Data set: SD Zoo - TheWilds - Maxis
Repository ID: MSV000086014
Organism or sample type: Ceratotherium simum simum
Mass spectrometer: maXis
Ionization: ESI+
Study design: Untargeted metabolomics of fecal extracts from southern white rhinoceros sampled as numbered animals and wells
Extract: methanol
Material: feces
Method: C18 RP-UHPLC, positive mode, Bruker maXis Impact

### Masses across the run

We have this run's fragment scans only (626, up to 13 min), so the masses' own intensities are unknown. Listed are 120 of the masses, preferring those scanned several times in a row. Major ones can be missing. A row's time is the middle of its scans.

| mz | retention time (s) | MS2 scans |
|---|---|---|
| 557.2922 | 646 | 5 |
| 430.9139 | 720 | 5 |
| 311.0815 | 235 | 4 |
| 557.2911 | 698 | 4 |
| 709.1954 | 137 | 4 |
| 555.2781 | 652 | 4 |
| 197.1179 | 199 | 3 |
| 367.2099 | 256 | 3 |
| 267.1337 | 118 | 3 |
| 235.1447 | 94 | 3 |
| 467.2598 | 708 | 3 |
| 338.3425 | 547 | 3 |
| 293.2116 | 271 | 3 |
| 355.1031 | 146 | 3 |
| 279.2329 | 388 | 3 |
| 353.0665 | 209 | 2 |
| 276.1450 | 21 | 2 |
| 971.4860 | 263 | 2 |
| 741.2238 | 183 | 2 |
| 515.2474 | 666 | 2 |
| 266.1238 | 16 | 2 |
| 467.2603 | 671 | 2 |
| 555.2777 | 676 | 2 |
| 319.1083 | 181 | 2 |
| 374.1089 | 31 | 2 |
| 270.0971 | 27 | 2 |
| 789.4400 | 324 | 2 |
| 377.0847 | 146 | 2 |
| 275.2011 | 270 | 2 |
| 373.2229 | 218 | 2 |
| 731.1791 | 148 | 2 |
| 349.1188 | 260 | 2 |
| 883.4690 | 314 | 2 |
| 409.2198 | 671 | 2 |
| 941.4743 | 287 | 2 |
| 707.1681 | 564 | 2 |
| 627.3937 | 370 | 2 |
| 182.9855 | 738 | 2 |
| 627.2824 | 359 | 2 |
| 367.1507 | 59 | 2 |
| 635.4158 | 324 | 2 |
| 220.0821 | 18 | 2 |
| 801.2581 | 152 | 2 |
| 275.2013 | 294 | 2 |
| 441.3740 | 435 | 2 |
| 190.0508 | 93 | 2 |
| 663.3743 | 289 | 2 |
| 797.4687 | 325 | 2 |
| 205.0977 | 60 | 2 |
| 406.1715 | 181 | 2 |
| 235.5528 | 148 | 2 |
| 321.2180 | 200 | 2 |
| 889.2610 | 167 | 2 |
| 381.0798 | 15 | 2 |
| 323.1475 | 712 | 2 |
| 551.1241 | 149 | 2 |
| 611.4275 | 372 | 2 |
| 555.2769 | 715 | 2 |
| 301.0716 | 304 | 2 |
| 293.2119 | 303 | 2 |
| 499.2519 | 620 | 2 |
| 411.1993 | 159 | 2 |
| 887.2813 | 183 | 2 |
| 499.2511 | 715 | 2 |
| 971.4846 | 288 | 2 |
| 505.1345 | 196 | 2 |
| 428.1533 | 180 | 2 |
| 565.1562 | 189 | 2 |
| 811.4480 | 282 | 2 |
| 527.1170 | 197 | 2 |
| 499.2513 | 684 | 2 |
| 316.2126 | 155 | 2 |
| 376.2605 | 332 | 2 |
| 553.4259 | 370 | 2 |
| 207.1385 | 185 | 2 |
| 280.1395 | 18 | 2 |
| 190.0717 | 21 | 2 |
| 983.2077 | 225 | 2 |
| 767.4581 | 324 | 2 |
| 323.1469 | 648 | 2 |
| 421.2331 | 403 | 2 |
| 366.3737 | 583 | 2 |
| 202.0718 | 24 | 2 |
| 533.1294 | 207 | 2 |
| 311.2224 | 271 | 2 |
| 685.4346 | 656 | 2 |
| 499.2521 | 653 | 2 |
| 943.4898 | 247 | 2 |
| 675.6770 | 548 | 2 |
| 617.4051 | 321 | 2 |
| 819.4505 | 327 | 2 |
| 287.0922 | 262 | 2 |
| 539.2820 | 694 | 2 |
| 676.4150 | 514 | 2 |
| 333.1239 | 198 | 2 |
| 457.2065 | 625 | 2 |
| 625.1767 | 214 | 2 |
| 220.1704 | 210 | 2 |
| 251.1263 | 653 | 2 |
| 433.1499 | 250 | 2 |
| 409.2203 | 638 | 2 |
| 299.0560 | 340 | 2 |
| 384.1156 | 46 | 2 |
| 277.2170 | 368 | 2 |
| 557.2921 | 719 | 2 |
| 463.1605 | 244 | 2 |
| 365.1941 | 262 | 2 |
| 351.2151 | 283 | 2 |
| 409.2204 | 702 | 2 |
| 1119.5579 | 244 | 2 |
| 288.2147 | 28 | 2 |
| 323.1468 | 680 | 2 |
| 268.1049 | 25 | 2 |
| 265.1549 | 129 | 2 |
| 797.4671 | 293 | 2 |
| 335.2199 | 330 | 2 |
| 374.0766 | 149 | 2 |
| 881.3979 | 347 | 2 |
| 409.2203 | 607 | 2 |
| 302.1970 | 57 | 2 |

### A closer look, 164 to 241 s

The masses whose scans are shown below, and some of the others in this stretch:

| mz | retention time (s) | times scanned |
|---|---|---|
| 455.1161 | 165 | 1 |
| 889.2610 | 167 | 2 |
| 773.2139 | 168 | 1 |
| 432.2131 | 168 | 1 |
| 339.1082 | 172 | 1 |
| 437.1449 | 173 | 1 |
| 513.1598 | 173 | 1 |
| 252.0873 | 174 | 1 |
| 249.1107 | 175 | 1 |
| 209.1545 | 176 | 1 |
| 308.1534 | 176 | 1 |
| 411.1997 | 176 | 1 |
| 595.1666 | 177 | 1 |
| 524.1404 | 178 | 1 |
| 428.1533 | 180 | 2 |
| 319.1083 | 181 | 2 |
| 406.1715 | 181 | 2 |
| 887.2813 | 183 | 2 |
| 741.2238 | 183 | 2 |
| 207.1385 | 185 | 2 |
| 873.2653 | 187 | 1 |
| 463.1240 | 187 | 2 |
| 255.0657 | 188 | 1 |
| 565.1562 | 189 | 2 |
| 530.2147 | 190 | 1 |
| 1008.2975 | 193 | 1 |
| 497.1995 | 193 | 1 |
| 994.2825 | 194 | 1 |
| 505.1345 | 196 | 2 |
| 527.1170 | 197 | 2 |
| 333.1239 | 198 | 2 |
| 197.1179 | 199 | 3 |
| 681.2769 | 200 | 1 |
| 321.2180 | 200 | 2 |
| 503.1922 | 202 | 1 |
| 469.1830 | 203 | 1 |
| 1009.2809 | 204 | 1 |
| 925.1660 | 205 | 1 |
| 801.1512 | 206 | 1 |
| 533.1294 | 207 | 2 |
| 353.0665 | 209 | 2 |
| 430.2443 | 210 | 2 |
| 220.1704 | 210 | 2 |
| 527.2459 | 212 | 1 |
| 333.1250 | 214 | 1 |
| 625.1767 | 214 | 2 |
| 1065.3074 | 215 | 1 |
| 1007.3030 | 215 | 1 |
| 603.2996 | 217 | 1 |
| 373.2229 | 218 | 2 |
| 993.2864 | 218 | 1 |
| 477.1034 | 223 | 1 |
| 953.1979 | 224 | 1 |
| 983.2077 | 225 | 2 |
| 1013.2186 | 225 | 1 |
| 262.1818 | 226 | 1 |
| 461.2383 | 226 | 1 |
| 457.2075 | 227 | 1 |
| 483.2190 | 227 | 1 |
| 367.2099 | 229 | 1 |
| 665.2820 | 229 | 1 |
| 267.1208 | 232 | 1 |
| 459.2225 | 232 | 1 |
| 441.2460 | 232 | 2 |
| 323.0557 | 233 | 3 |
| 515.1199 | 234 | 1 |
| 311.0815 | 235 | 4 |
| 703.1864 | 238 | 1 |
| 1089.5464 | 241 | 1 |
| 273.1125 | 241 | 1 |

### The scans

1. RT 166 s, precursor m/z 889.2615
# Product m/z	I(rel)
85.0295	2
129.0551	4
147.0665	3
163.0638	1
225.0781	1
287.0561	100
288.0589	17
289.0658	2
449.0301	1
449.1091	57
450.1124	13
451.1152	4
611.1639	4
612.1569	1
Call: [M+H]+ of C38H48O24; a weak lead is CC1OC(OCC2OC(Oc3c(-c4ccc(O)cc4)oc4cc(OC5OC(CO)C(O)C(O)C5O)cc(O)c4c3=O)C(OC3OCC(O)C(O)C3O)C(O)C2O)C(O)C(O)C1O or something close to it. Class: Flavonoids.
Peak assignments: 129.0551: C6H9O3+; 287.0561: C15H11O6+; 449.1091: C21H21O11+

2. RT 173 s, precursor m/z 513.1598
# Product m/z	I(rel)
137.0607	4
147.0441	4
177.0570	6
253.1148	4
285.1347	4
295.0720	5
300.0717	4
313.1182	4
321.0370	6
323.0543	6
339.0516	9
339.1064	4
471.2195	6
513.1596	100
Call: Composition C21H30NaO13+; not identified further. Another ion of the same compound would help confirm this.

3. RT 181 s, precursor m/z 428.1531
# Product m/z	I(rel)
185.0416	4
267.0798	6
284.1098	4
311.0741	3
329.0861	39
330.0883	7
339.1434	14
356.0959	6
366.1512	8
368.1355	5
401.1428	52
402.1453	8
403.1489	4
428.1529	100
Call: Likely formula C17H27NO10 ([M+Na]+, ion C17H27NNaO10+).
Candidates for C17H27NO10 [M+Na]+, with the chance of each: 9% CC(C)C(C#N)OC1OC(COC(=O)CC(C)(O)CC(=O)O)C(O)C(O)C1O (in silico); 9% CCC(C)(C#N)OC1OC(COC(=O)CC(C)(O)CC(=O)O)C(O)C(O)C1O (in silico); 82% not listed
Peak assignments: 311.0741: C12H16NaO8+ (loss of C5H11NO2); 329.0861: C12H18NaO9+ (loss of C5H9NO); 339.1434: C15H24NaO7+ (loss of C2H3NO3); 356.0959: C13H19NNaO9+ (loss of C4H8O); 401.1428: C16H26NaO10+ (loss of HCN); 428.1529: C17H27NNaO10+ (precursor)

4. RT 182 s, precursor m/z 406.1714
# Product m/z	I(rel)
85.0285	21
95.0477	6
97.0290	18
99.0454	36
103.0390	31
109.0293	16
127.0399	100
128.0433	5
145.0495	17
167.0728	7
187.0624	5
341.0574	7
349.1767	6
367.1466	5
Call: Appears at about the same time as scan 3, and together they fit one molecule, C17H27NO10, as [M+Na]+ there and [M+H]+ here. The ion is then C17H28NO10+.
Peak assignments: 85.0285: C4H5O2+; 97.0290: C5H5O2+; 99.0454: C5H7O2+; 103.0390: C4H7O3+; 109.0293: C6H5O2+; 127.0399: C6H7O3+; 145.0495: C6H9O4+; 187.0624: C8H11O5+

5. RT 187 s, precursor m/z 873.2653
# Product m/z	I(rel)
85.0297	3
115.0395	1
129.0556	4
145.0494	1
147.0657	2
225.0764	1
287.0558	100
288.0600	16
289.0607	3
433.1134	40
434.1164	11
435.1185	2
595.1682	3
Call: Composition C38H49O23+; not identified further. Class: Flavonoids.
Peak assignments: 287.0558: C15H11O6+; 433.1134: C21H21O10+

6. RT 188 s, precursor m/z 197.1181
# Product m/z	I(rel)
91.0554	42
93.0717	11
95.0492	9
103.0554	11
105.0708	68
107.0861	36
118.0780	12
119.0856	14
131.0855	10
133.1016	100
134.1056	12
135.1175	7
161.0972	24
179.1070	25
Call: [M+H]+ of Loliolide (C11H16O3); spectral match. CC1(C)CC(O)CC2(C)OC(=O)C=C12. Belongs to Organoheterocyclic compounds / Benzofurans.
Peak assignments: 91.0554: C7H7+ (loss of C4H10O3); 95.0492: C6H7O+ (loss of C5H10O2); 103.0554: C8H7+; 105.0708: C8H9+ (loss of C3H8O3); 107.0861: C8H11+ (loss of C3H6O3); 118.0780: C9H10+•; 119.0856: C9H11+ (loss of C2H6O3); 131.0855: C10H11+; 133.1016: C10H13+ (loss of CH2O2 + H2O); 135.1175: C10H15+ (loss of CH2O3); 161.0972: C11H13O+ (loss of 2 H2O); 179.1070: C11H15O2+ (loss of H2O)

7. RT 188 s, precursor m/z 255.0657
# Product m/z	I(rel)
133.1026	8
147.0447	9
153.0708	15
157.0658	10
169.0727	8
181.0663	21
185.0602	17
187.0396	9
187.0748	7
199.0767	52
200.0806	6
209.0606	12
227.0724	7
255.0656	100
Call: Composition C15H11O4+; not identified further.
Candidates for C15H10O4 [M+H]+, with the chance of each: 8% Chrysophanic acid, Cc1cc(O)c2c(c1)C(=O)c1cccc(O)c1C2=O; 3% Daidzein, O=c1c(-c2ccc(O)cc2)coc2cc(O)ccc12; 89% not listed
Peak assignments: 147.0447: C9H7O2+ (loss of C6H4O2); 153.0708: C12H9+ (loss of C3H2O4); 157.0658: C11H9O+ (loss of C4H2O3); 181.0663: C13H9O+ (loss of C2H2O3); 185.0602: C12H9O2+ (loss of C3H2O2); 187.0396: C11H7O3+ (loss of C4H4O); 199.0767: C13H11O2+ (loss of C2O2); 209.0606: C14H9O2+ (loss of CH2O2); 227.0724: C14H11O3+ (loss of CO); 255.0656: C15H11O4+ (precursor)

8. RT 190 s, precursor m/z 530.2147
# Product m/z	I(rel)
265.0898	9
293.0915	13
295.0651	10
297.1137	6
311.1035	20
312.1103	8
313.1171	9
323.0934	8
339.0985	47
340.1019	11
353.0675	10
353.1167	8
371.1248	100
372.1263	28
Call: Formula candidates: C26H32N3O9+ 0.11.

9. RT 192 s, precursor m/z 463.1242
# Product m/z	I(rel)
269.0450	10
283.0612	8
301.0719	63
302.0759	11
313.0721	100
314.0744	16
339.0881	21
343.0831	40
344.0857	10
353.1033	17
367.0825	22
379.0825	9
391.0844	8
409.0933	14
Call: Composition C22H23O11+; not identified further.
Peak assignments: 269.0450: C15H9O5+ (loss of C7H14O6); 283.0612: C16H11O5+ (loss of C6H12O6); 301.0719: C16H13O6+ (loss of C6H10O5); 313.0721: C17H13O6+ (loss of C5H10O5); 339.0881: C19H15O6+ (loss of C3H8O5); 343.0831: C18H15O7+ (loss of C4H8O4); 353.1033: C20H17O6+ (loss of C2H6O5); 367.0825: C20H15O7+; 379.0825: C21H15O7+; 391.0844: C22H15O7+; 409.0933: C22H17O8+ (loss of 3 H2O)

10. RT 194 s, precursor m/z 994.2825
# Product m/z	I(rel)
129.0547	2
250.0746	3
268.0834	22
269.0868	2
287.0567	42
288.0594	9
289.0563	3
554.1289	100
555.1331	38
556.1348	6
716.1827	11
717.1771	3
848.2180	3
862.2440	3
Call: Ion formula probably C44H52NO25+.
Peak assignments: 268.0834: C12H14NO6+; 287.0567: C15H11O6+; 554.1289: C24H26O15+•

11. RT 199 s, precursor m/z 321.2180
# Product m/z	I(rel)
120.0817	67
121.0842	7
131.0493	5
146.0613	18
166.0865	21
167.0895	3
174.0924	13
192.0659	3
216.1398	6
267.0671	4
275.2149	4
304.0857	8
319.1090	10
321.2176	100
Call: Likely formula C18H28N2O3 ([M+H]+, ion C18H29N2O3+). Class: Carboxylic acids and derivatives.
Candidates for C18H28N2O3 [M+H]+, with the chance of each: 9% 2-(octylcarbamoylamino)-3-phenylpropanoic acid, CCCCCCCCNC(=O)NC(Cc1ccccc1)C(=O)O; 7% 2-(2-ethylhexylcarbamoylamino)-3-phenylpropanoic acid, CCCCC(CC)CNC(=O)NC(Cc1ccccc1)C(=O)O; 84% not listed
Peak assignments: 120.0817: C8H10N+; 131.0493: C9H7O+ (loss of C9H22N2O2); 146.0613: C9H8NO+ (loss of C9H21NO2); 166.0865: C9H12NO2+ (loss of C9H17NO); 174.0924: C11H12NO+ (loss of C7H17NO2); 192.0659: C10H10NO3+ (loss of C8H19N); 216.1398: C14H18NO+ (loss of C4H11NO2); 275.2149: C17H27N2O+ (loss of CH2O2); 321.2176: C18H29N2O3+ (precursor)

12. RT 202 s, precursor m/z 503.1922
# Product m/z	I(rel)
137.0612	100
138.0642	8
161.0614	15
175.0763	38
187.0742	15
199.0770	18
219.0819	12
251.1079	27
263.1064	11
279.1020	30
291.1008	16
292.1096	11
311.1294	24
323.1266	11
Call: Composition C26H31O10+; not identified further. Class: 2-arylbenzofuran flavonoids.
Peak assignments: 137.0612: C8H9O2+; 161.0614: C10H9O2+; 175.0763: C11H11O2+; 199.0770: C13H11O2+; 219.0819: C16H11O+; 251.1079: C17H15O2+; 279.1020: C18H15O3+; 292.1096: C19H16O3+•; 311.1294: C19H19O4+ (loss of C7H12O6)

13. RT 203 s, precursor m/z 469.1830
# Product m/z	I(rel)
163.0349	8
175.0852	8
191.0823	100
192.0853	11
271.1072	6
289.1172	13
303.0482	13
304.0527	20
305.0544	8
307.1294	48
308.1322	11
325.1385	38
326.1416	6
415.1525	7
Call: Precursor loses C6H10O5 to 307.1294.

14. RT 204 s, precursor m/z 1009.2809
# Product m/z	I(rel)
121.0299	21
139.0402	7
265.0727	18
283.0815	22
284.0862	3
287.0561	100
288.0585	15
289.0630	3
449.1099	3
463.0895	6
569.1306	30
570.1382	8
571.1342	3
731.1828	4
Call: Likely formula C45H52O26 ([M+H]+, ion C45H53O26+). Class: Flavonoids.
Peak assignments: 121.0299: C7H5O2+; 139.0402: C7H7O3+; 265.0727: C13H13O6+; 283.0815: C13H15O7+; 287.0561: C15H11O6+; 463.0895: C21H19O12+; 569.1306: C28H25O13+

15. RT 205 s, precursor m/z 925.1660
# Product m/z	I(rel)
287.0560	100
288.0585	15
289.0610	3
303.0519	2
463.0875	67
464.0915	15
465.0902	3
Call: Composition C42H37O24+; not identified further. Class: Flavonoids.
Peak assignments: 287.0560: C15H11O6+; 463.0875: C21H19O12+

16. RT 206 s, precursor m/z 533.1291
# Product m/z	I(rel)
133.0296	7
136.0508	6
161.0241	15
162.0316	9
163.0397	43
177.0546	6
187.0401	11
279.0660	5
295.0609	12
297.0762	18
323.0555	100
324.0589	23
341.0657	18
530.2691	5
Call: Likely formula C25H24O13 ([M+H]+, ion C25H25O13+).
Candidates for C25H24O13 [M+H]+, with the chance of each: 19% O=C(C=Cc1ccc2c(c1)OC(C(=O)O)C(c1ccc(O)c(O)c1)O2)OC1CC(O)(C(=O)O)CC(O)C1O (in silico); 3% O=C(O)CC1OCC(O)C(O)C1OC(=O)C1=Cc2cc(O)c(O)cc2C(c2ccc(O)c(O)c2)C1C(=O)O; 78% not listed
Peak assignments: 133.0296: C8H5O2+; 161.0241: C9H5O3+; 163.0397: C9H7O3+; 187.0401: C11H7O3+; 279.0660: C17H11O4+; 295.0609: C17H11O5+; 297.0762: C17H13O5+; 323.0555: C18H11O6+; 341.0657: C18H13O7+ (loss of C7H12O6)

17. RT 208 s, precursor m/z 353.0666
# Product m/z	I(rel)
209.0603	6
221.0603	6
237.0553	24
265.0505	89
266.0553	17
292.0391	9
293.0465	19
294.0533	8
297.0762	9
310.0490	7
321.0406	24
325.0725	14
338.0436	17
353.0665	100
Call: Likely formula C19H12O7 ([M+H]+, ion C19H13O7+).
Peak assignments: 209.0603: C14H9O2+ (loss of C5H4O5); 221.0603: C15H9O2+ (loss of C4H4O5); 237.0553: C15H9O3+ (loss of C4H4O4); 265.0505: C16H9O4+ (loss of C3H4O3); 293.0465: C17H9O5+ (loss of C2H4O2); 297.0762: C17H13O5+ (loss of C2O2); 325.0725: C18H13O6+ (loss of CO); 338.0436: C18H10O7+•; 353.0665: C19H13O7+ (precursor)

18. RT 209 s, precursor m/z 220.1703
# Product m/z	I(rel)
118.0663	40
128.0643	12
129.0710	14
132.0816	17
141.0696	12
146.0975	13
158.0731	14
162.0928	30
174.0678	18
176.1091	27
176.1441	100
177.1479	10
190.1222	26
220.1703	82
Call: Likely formula C14H21NO ([M+H]+, ion C14H22NO+).
Candidates for C14H21NO [M+H]+, with the chance of each: 14% 4-(4-butylphenyl)morpholine, CCCCc1ccc(N2CCOCC2)cc1; 5% 4-[4-(2-methylpropyl)phenyl]morpholine, CC(C)Cc1ccc(N2CCOCC2)cc1; 4% 4-[3-(2-methylpropyl)phenyl]morpholine, CC(C)Cc1cccc(N2CCOCC2)c1; 77% not listed
Peak assignments: 118.0663: C8H8N+ (loss of C6H14O); 132.0816: C9H10N+ (loss of C5H12O); 146.0975: C10H12N+ (loss of C4H10O); 162.0928: C10H12NO+ (loss of C4H10); 176.1091: C11H14NO+ (loss of C3H8); 176.1441: C12H18N+ (loss of C2H4O); 220.1703: C14H22NO+ (precursor)

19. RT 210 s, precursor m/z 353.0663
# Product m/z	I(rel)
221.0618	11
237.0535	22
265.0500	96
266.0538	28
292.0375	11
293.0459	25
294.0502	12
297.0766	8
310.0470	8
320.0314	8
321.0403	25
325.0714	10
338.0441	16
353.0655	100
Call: Likely formula C19H12O7 ([M+H]+, ion C19H13O7+).
Peak assignments: 221.0618: C15H9O2+ (loss of C4H4O5); 265.0500: C16H9O4+ (loss of C3H4O3); 293.0459: C17H9O5+ (loss of C2H4O2); 297.0766: C17H13O5+ (loss of C2O2); 325.0714: C18H13O6+ (loss of CO); 338.0441: C18H10O7+•; 353.0655: C19H13O7+ (precursor)

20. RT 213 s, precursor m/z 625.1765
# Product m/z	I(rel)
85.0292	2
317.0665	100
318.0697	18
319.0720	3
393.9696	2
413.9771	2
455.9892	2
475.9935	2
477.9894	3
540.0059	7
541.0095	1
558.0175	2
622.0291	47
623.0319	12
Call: Composition C28H33O16+; not identified further.
Peak assignments: 317.0665: C16H13O7+

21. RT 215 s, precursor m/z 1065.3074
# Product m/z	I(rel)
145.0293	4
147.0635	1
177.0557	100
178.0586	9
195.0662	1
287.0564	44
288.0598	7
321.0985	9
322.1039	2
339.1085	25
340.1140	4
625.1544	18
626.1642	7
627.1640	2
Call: Likely formula C48H56O27 ([M+H]+, ion C48H57O27+). Class: Flavonoids.
Peak assignments: 177.0557: C10H9O3+; 287.0564: C15H11O6+; 321.0985: C16H17O7+; 339.1085: C16H19O8+

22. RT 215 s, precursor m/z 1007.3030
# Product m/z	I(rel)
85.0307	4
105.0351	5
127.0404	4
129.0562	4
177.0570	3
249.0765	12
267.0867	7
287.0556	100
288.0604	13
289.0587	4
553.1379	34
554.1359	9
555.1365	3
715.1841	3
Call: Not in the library, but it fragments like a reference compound (CC1OC(OCC2OC(Oc3c(-c4ccc(O)cc4)oc4cc(OC5OC(CO)C(O)C(O)C5OC5OC(C)C(O)C(O)C5O)cc(O)c4c3=O)C(O)C(O)C2O)C(O)C(O)C1O) offset by +104.0262 = +C7H4O. Formula C46H54O25, [M+H]+. The scaffold is a hypothesis.
Peak assignments: 129.0562: C6H9O3+; 287.0556: C15H11O6+; 715.1841: C23H39O25+

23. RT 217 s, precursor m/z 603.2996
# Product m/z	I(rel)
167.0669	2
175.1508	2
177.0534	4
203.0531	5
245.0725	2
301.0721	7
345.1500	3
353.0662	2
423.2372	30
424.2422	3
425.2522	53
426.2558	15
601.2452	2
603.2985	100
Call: Likely formula C27H48O13 ([M+Na]+, ion C27H48NaO13+).
Candidates for C27H48O13 [M+Na]+, with the chance of each: 13% C=CC(C)(CCC=C(C)CCC(OC1OC(CO)C(O)C(O)C1O)C(C)(C)O)OC1OC(CO)C(O)C(O)C1O (in silico); 5% C=CC(C)(CCC=C(C)CCC(O)C(C)(C)OC1OC(CO)C(O)C(O)C1O)OC1OC(CO)C(O)C(O)C1O (in silico); 82% not listed
Peak assignments: 177.0534: C8H10NaO3+; 203.0531: C6H12NaO6+; 301.0721: C16H13O6+; 423.2372: C21H36NaO7+ (loss of C6H12O6); 425.2522: C21H38NaO7+ (loss of C6H10O6); 603.2985: C27H48NaO13+ (precursor)

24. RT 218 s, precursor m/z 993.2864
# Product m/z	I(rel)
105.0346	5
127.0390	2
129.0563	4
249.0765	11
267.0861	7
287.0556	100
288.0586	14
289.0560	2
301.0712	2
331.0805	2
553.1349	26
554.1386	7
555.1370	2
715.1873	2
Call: Likely formula C45H52O25 ([M+H]+, ion C45H53O25+). Class: Flavonoids.
Peak assignments: 105.0346: C7H5O+; 249.0765: C13H13O5+; 287.0556: C15H11O6+; 553.1349: C28H25O12+

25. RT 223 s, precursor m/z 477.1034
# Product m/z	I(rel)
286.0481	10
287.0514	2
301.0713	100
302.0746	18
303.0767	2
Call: Composition C22H21O12+; not identified further. Class: Flavonoids.
Peak assignments: 286.0481: C15H10O6+•; 301.0713: C16H13O6+ (loss of C6H8O6)

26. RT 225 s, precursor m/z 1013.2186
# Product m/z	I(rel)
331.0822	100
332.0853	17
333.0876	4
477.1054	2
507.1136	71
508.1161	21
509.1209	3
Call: Composition C46H45O26+; not identified further.
Peak assignments: 331.0822: C17H15O7+

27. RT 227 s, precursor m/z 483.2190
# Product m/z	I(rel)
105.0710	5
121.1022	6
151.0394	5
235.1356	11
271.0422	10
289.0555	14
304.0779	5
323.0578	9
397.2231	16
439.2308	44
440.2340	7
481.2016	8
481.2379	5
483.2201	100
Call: Likely formula C22H36O10 ([M+Na]+, ion C22H36NaO10+). Another ion of the same compound would help confirm this.
Peak assignments: 105.0710: C8H9+; 121.1022: C9H13+; 151.0394: C8H7O3+; 235.1356: C14H19O3+; 397.2231: C19H34NaO7+ (loss of C3H2O3); 439.2308: C21H36NaO8+ (loss of CO2); 483.2201: C22H36NaO10+ (precursor)

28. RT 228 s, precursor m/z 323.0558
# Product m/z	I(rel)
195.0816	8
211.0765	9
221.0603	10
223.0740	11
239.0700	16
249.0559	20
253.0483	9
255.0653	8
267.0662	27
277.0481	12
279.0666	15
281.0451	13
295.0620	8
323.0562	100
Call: Likely formula C18H10O6 ([M+H]+, ion C18H11O6+).

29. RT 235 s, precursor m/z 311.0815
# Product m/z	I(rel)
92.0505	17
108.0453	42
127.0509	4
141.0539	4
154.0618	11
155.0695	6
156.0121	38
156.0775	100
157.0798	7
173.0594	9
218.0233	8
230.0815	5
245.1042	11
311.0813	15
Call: [M+H]+ of C12H14N4O4S, probably Sulfadimethoxine, COc1cc(NS(=O)(=O)c2ccc(N)cc2)nc(OC)n1. Class: Benzene and substituted derivatives.
Candidates for C12H14N4O4S [M+H]+, with the chance of each: 79% Sulfadimethoxine, COc1cc(NS(=O)(=O)c2ccc(N)cc2)nc(OC)n1; 9% sulphamoprine, COc1cc(OC)nc(NS(=O)(=O)c2ccc(N)cc2)n1; 5% Sulfadoxine, COc1ncnc(NS(=O)(=O)c2ccc(N)cc2)c1OC; 7% not listed
Peak assignments: 92.0505: C6H6N+ from *c1ccc(N)cc1; 108.0453: C6H6NO+; 127.0509: C5H7N2O2+ (loss of C7H8N2O2S); 154.0618: C6H8N3O2+ from *Nc1cc(OC)nc(OC)n1; 156.0121: C6H6NO2S+ from *S(=O)(=O)c1ccc(N)cc1; 156.0775: C6H10N3O2+ from *Nc1cc(OC)nc(OC)n1; 218.0233: C6H8N3O4S+ from *S(=O)(=O)Nc1cc(OC)nc(OC)n1; 245.1042: C12H13N4O2+ (loss of H2O2S); 311.0813: C12H15N4O4S+ (precursor)

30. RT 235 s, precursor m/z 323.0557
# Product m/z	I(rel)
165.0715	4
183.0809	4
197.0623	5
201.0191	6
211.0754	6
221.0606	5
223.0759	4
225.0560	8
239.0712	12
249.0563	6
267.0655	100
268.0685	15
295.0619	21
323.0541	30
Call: Likely formula C18H10O6 ([M+H]+, ion C18H11O6+).
Candidates for C18H10O6 [M+H]+, with the chance of each: 14% 7-hydroxy-3-(7-hydroxy-2-oxochromen-3-yl)chromen-2-one, O=c1oc2cc(O)ccc2cc1-c1cc2ccc(O)cc2oc1=O; 4% O=c1ccc2cc(-c3cc4ccc(O)cc4oc3=O)c(O)cc2o1 (in silico); 82% not listed
Peak assignments: 221.0606: C15H9O2+ (loss of C3H2O4); 223.0759: C15H11O2+ (loss of C3O4); 225.0560: C14H9O3+ (loss of C4H2O3); 239.0712: C15H11O3+ (loss of C3O3); 249.0563: C16H9O3+ (loss of C2H2O3); 267.0655: C16H11O4+ (loss of C2O2); 295.0619: C17H11O5+ (loss of CO); 323.0541: C18H11O6+ (precursor)

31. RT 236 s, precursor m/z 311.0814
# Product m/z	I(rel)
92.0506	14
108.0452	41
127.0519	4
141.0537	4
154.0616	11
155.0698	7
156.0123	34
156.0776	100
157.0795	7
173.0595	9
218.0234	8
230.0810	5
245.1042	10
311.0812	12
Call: [M+H]+ of C12H14N4O4S, probably Sulfadimethoxine, COc1cc(NS(=O)(=O)c2ccc(N)cc2)nc(OC)n1. Class: Benzene and substituted derivatives.
Candidates for C12H14N4O4S [M+H]+, with the chance of each: 79% Sulfadimethoxine, COc1cc(NS(=O)(=O)c2ccc(N)cc2)nc(OC)n1; 9% sulphamoprine, COc1cc(OC)nc(NS(=O)(=O)c2ccc(N)cc2)n1; 5% Sulfadoxine, COc1ncnc(NS(=O)(=O)c2ccc(N)cc2)c1OC; 7% not listed
Peak assignments: 92.0506: C6H6N+ from *c1ccc(N)cc1; 108.0452: C6H6NO+; 127.0519: C5H7N2O2+ (loss of C7H8N2O2S); 154.0616: C6H8N3O2+ from *Nc1cc(OC)nc(OC)n1; 156.0123: C6H6NO2S+ from *S(=O)(=O)c1ccc(N)cc1; 156.0776: C6H10N3O2+ from *Nc1cc(OC)nc(OC)n1; 218.0234: C6H8N3O4S+ from *S(=O)(=O)Nc1cc(OC)nc(OC)n1; 245.1042: C12H13N4O2+ (loss of H2O2S); 311.0812: C12H15N4O4S+ (precursor)

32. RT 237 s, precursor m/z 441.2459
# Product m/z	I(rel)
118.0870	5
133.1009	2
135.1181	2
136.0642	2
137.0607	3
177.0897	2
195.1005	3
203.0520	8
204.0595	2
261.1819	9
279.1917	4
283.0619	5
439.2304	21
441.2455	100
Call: Ion formula probably C21H38NaO8+. A better scan would help confirm this.

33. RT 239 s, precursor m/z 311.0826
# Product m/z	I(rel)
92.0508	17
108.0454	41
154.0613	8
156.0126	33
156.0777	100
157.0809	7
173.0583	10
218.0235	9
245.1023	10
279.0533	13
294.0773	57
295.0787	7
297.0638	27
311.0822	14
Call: Tentatively Sulfadimethoxine, COc1cc(NS(=O)(=O)c2ccc(N)cc2)nc(OC)n1 (C12H14N4O4S, [M+H]+). Class: Benzene and substituted derivatives.
Candidates for C12H14N4O4S [M+H]+, with the chance of each: 58% Sulfadimethoxine, COc1cc(NS(=O)(=O)c2ccc(N)cc2)nc(OC)n1; 16% Sulfadoxine, COc1ncnc(NS(=O)(=O)c2ccc(N)cc2)c1OC; 14% sulphamoprine, COc1cc(OC)nc(NS(=O)(=O)c2ccc(N)cc2)n1; 12% not listed
Peak assignments: 92.0508: C6H6N+; 108.0454: C6H6NO+; 154.0613: C6H8N3O2+ (loss of C6H7NO2S); 156.0126: C6H6NO2S+ (loss of C6H9N3O2); 156.0777: C6H10N3O2+ (loss of C6H5NO2S); 218.0235: C6H8N3O4S+ (loss of C6H7N); 311.0822: C12H15N4O4S+ (precursor)

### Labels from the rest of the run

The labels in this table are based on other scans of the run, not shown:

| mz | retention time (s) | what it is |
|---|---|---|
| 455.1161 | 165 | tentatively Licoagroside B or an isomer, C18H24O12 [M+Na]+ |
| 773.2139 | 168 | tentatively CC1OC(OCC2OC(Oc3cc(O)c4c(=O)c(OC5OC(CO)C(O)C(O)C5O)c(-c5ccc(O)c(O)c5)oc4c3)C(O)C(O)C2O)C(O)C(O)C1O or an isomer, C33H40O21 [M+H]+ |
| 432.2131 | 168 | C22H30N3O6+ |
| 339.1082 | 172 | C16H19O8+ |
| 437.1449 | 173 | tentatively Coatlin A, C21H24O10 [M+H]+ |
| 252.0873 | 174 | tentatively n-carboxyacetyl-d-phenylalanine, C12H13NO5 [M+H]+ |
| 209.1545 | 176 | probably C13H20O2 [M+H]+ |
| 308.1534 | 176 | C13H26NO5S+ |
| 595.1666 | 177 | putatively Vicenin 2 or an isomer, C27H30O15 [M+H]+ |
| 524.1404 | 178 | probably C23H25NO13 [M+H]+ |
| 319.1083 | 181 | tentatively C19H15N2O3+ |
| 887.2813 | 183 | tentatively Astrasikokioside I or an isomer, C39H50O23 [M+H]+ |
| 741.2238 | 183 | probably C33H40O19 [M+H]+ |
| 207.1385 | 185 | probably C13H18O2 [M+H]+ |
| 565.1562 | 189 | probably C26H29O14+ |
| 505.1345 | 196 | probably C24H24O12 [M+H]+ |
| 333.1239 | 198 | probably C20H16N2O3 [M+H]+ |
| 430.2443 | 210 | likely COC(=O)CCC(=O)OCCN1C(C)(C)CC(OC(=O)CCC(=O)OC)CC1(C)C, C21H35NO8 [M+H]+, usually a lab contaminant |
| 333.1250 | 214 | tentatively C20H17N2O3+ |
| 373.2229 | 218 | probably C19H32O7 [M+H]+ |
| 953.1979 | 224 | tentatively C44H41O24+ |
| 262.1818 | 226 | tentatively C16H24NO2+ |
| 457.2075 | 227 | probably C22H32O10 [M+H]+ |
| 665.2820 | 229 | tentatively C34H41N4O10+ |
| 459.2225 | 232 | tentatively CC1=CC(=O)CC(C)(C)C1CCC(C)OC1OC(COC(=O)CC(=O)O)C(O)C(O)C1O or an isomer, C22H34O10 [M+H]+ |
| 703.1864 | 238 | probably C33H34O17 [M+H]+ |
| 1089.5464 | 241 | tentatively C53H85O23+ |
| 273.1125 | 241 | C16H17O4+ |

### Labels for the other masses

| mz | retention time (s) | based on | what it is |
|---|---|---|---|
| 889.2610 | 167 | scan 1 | tentatively CC1OC(OCC2OC(Oc3c(-c4ccc(O)cc4)oc4cc(OC5OC(CO)C(O)C(O)C5O)cc(O)c4c3=O)C(OC3OCC(O)C(O)C3O)C(O)C2O)C(O)C(O)C1O or an isomer, C38H48O24 [M+H]+ |
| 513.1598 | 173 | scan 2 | probably C21H30NaO13+ |
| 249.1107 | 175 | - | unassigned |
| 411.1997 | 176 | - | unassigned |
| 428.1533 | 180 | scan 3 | probably C17H27NO10 [M+Na]+ |
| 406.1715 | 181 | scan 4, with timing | probably [M+H]+ of the molecule that gives 428.1533 (C17H27NO10) |
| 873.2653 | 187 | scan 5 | C38H49O23+ |
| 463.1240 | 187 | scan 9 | C22H23O11+ |
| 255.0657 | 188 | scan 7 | C15H11O4+ |
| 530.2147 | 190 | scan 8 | unassigned |
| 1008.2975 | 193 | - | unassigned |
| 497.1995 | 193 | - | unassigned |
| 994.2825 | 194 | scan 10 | tentatively C44H52NO25+ |
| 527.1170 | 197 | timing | probably [M+Na]+ of the molecule that gives 505.1345 (C24H24O12) |
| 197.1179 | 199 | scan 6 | putatively Loliolide, C11H16O3 [M+H]+ |
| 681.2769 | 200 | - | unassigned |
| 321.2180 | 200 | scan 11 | probably C18H28N2O3 [M+H]+ |
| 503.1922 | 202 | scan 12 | C26H31O10+ |
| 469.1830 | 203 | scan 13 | unassigned |
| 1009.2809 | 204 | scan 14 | probably C45H52O26 [M+H]+ |
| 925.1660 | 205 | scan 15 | C42H37O24+ |
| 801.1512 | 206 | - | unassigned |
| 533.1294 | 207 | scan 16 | probably C25H24O13 [M+H]+ |
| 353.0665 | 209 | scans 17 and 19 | probably C19H12O7 [M+H]+ |
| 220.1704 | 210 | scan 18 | probably C14H21NO [M+H]+ |
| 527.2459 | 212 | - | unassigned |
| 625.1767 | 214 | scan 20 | C28H33O16+ |
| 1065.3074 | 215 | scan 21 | probably C48H56O27 [M+H]+ |
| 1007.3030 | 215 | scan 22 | probably C46H54O25 [M+H]+ |
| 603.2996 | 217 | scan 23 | probably C27H48O13 [M+Na]+ |
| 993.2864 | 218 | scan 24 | probably C45H52O25 [M+H]+ |
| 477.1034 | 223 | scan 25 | C22H21O12+ |
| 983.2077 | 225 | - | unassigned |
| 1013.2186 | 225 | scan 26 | C46H45O26+ |
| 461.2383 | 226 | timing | probably [M+H]+ of the molecule that gives 483.2190 (C22H36O10) |
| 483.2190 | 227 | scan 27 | probably C22H36O10 [M+Na]+ |
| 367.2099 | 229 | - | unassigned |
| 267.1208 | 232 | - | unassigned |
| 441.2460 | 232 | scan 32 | tentatively C21H38NaO8+ |
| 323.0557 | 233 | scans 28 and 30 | probably C18H10O6 [M+H]+ |
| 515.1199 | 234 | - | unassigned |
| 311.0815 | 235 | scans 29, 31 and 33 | likely Sulfadimethoxine, C12H14N4O4S [M+H]+, often an added standard |

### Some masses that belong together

- At 180 s, 2 masses probably come from one molecule, C17H27NO10: 428.1533 [M+Na]+ and 406.1715 [M+H]+.
- At 196 s, 2 masses probably come from one molecule, C24H24O12: 505.1345 [M+H]+ and 527.1170 [M+Na]+.
- At 227 s, 2 masses probably come from one molecule, C22H36O10: 483.2190 [M+Na]+ and 461.2383 [M+H]+.